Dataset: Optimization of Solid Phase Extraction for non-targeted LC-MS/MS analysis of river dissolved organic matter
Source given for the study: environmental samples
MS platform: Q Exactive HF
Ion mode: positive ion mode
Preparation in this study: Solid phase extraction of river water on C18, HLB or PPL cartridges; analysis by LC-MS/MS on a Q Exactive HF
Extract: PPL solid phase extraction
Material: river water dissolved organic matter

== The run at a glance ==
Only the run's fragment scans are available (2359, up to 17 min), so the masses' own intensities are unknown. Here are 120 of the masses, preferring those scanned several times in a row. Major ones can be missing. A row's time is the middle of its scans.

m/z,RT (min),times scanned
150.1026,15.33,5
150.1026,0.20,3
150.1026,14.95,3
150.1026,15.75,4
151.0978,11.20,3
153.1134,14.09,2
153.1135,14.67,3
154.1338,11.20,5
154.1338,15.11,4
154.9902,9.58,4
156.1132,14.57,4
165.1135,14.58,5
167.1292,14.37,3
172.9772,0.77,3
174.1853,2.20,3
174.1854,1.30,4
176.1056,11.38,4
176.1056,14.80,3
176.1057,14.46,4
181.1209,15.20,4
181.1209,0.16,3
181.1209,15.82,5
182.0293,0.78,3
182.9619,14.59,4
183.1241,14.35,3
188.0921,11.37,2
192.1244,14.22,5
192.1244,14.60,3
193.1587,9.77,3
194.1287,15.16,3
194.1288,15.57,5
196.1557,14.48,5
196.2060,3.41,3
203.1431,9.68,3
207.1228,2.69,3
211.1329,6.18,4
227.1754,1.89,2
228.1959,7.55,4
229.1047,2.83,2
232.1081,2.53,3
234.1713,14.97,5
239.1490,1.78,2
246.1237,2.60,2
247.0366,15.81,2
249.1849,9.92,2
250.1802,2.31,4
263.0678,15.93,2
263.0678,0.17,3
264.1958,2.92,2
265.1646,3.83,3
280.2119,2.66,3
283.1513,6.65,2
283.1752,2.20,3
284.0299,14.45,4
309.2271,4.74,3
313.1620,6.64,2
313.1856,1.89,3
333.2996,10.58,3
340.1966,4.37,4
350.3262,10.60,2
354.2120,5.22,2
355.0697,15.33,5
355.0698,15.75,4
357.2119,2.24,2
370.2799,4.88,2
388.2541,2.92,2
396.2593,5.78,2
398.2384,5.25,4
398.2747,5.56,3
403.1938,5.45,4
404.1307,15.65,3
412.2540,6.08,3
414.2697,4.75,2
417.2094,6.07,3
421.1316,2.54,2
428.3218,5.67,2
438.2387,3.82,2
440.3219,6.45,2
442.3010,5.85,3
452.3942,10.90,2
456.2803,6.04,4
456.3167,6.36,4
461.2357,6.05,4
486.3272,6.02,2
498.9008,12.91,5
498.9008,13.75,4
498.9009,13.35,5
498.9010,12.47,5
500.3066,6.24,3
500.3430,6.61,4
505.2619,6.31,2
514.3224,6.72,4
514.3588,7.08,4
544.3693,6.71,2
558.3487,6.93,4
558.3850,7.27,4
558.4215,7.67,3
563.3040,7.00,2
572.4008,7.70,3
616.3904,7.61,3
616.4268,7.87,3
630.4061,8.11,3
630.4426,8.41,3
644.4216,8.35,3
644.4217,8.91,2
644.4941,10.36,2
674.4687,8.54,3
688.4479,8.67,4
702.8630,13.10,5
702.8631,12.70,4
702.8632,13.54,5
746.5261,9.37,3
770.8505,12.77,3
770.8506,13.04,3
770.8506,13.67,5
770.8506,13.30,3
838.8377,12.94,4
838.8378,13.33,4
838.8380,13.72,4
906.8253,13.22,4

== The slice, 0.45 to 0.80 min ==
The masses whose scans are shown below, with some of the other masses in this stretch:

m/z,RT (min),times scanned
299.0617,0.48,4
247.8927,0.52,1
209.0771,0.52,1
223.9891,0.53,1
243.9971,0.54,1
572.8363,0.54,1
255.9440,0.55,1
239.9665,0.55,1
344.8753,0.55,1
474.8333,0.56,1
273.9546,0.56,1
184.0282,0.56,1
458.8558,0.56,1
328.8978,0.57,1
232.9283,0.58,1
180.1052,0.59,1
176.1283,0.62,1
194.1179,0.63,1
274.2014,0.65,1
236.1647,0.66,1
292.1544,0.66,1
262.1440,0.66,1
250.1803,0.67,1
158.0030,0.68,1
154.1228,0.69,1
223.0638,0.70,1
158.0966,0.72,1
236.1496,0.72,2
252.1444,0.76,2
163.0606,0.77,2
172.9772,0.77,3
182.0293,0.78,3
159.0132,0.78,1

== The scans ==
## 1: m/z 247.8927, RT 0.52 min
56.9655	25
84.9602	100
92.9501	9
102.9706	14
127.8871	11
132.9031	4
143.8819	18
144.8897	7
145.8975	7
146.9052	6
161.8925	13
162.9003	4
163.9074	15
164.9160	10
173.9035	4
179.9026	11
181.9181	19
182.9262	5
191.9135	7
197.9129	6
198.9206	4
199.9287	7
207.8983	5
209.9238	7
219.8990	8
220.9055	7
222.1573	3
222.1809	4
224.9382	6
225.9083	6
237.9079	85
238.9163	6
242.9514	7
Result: Reads as inorganic or metal-containing ion.

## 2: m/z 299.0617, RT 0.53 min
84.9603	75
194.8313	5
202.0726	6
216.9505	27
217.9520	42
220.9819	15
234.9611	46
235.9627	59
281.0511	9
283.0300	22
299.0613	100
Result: Reads as inorganic or metal-containing ion.

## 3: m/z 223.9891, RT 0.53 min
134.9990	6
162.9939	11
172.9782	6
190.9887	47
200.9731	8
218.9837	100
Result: Reads as metal adduct ion.

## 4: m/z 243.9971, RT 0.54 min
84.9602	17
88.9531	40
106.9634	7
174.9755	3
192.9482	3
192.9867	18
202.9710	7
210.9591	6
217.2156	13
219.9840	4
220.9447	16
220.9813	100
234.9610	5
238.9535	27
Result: Reads as inorganic or metal-containing ion.

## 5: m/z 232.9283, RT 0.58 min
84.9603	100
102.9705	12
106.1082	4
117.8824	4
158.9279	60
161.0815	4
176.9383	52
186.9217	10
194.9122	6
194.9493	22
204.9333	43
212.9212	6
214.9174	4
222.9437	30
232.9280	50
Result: Reads as inorganic or metal-containing ion.

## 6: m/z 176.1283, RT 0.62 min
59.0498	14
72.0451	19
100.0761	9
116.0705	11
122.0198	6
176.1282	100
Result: Ion C8H18NO3+, likely [M+H]+ of C8H17NO3; structure open.
Peak formulas, by exact mass:
m/z 59.0498 C3H7O+
m/z 72.0451 C3H6NO+
m/z 100.0761 C5H10NO+
m/z 116.0705 C5H10NO2+
m/z 176.1282 precursor
Candidates for C8H17NO3 [M+H]+, with the chance of each:
ethyl 3-(2-methoxyethoxy)propanimidate, CCOC(=N)CCOCCOC 0.12
not listed 0.88

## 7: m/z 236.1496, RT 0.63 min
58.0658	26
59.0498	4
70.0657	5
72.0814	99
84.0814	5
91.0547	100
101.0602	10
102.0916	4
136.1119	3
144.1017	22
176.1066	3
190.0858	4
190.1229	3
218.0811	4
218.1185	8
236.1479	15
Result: Ion formula probably C10H22NO5+.
Peak formulas, by exact mass:
m/z 58.0658 C3H8N+
m/z 70.0657 C4H8N+
m/z 72.0814 C4H10N+
m/z 84.0814 C5H10N+
m/z 91.0547 C7H7+
m/z 101.0602 C5H9O2+
m/z 144.1017 C7H14NO2+
m/z 236.1479 precursor

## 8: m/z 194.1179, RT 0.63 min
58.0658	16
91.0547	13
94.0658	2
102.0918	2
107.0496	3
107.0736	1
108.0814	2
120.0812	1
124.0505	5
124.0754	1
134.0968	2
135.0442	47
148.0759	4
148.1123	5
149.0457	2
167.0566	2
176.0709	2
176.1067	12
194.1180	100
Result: The ion is C11H16NO2+.
Peak formulas, by exact mass:
m/z 58.0658 C3H8N+
m/z 91.0547 C7H7+
m/z 94.0658 C6H8N+
m/z 107.0496 C7H7O+
m/z 108.0814 C7H10N+
m/z 135.0442 C8H7O2+
m/z 148.0759 C9H10NO+
m/z 148.1123 C10H14N+
m/z 176.1067 C11H14NO+
m/z 194.1180 precursor

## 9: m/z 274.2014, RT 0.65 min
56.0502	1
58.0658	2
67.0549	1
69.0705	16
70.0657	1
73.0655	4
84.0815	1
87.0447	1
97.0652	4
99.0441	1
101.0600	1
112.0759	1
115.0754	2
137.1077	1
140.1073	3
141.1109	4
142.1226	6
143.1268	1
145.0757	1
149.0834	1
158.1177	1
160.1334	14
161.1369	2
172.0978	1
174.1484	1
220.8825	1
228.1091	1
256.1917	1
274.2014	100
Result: The ion is C14H28NO4+.
Peak formulas, by exact mass:
m/z 58.0658 C3H8N+
m/z 67.0549 C5H7+
m/z 69.0705 C5H9+
m/z 70.0657 C4H8N+
m/z 73.0655 C4H9O+
m/z 84.0815 C5H10N+
m/z 87.0447 C4H7O2+
m/z 97.0652 C6H9O+
m/z 101.0600 C5H9O2+
m/z 112.0759 C6H10NO+
m/z 115.0754 C6H11O2+
m/z 140.1073 C8H14NO+
m/z 142.1226 C8H16NO+
m/z 158.1177 C8H16NO2+
m/z 160.1334 C8H18NO2+
m/z 256.1917 C14H26NO3+
m/z 274.2014 precursor
Candidates for C14H28NO4 [M]+, with the chance of each:
C[N+](C)(CCCCCC(=O)O)CCCCCC(=O)O (in silico) 0.19
not listed 0.81

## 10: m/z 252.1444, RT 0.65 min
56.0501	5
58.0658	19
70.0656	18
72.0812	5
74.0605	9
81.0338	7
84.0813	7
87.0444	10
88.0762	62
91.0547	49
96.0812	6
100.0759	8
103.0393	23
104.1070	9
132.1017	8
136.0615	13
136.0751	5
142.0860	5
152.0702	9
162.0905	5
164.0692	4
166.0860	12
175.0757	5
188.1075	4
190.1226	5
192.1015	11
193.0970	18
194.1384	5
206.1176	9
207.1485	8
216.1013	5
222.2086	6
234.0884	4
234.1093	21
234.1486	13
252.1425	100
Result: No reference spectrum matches. Tentative formulas, best first: C10H22NO6+, score 0.40. By mass alone: 136.0615 C5H6N5+, 132.1017 C6H14NO2+, 104.1070 C5H14NO+, 103.0393 C4H7O3+, 100.0759 C5H10NO+, 88.0762 C4H10NO+, 87.0444 C4H7O2+, 84.0813 C5H10N+, 74.0605 C3H8NO+, 72.0812 C4H10N+, 70.0656 C4H8N+.

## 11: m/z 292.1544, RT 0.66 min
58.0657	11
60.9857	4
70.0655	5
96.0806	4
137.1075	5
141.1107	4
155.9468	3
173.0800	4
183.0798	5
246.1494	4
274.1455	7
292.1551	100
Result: The ion is C16H22NO4+.
Peak formulas, by exact mass:
m/z 58.0657 C3H8N+
m/z 70.0655 C4H8N+
m/z 96.0806 C6H10N+
m/z 183.0798 C13H11O+
m/z 246.1494 C15H20NO2+
m/z 292.1551 precursor

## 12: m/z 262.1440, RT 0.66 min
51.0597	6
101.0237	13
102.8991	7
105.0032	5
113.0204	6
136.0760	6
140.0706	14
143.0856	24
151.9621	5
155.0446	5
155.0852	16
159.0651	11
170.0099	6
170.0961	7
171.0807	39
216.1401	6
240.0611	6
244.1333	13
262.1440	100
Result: The ion is C15H20NO3+.
Peak formulas, by exact mass:
m/z 101.0237 C4H5O3+
m/z 136.0760 C8H10NO+
m/z 140.0706 C7H10NO2+
m/z 143.0856 C11H11+
m/z 155.0852 C12H11+
m/z 170.0961 C12H12N+
m/z 171.0807 C12H11O+
m/z 244.1333 C15H18NO2+
m/z 262.1440 precursor

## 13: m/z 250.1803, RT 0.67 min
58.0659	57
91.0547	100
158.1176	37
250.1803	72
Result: Ion C15H24NO2+, likely [M]+ of C15H24NO2; structure open. Class: Benzene and substituted derivatives.
Peak formulas, by exact mass:
m/z 58.0659 C3H8N+
m/z 91.0547 C7H7+
m/z 158.1176 C8H16NO2+
m/z 250.1803 precursor
Candidates for C15H24NO2 [M]+, with the chance of each:
C[N+](C)(CCCCCC(=O)O)Cc1ccccc1 (in silico) 0.23
not listed 0.77

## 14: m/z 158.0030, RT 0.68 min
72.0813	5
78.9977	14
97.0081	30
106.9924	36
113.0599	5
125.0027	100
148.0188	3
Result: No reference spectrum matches. Formula: undetermined.

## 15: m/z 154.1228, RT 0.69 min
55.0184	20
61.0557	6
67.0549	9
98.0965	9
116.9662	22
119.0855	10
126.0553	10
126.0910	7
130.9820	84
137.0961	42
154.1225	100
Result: The ion is C9H16NO+.

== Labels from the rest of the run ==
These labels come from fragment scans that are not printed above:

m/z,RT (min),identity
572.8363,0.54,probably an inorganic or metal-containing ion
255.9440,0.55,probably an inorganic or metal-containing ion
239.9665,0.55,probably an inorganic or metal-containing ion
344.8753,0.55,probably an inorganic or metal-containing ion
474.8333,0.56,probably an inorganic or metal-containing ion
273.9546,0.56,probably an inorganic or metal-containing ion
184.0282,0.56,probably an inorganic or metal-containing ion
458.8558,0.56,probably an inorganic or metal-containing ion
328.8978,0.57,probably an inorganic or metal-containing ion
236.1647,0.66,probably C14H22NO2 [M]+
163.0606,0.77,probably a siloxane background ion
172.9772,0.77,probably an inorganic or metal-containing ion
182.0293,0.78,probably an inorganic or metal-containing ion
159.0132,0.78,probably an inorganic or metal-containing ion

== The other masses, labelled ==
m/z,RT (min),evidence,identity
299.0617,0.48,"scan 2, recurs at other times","probably an inorganic or metal-containing ion (perhaps background, or a peak's tail)"
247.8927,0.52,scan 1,probably an inorganic or metal-containing ion
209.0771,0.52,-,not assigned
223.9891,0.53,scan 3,probably a metal adduct ion
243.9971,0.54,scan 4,probably an inorganic or metal-containing ion
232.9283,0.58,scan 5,probably an inorganic or metal-containing ion
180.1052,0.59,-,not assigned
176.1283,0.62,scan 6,probably C8H17NO3 [M+H]+
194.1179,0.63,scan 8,C11H16NO2+
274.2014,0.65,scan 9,C14H28NO4+
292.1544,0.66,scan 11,C16H22NO4+
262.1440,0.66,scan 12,C15H20NO3+
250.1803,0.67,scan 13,probably C15H24NO2 [M]+
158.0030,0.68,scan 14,not assigned
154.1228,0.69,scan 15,probably C9H16NO+
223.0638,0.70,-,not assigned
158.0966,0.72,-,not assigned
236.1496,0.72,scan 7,tentatively C10H22NO5+
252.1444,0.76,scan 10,not assigned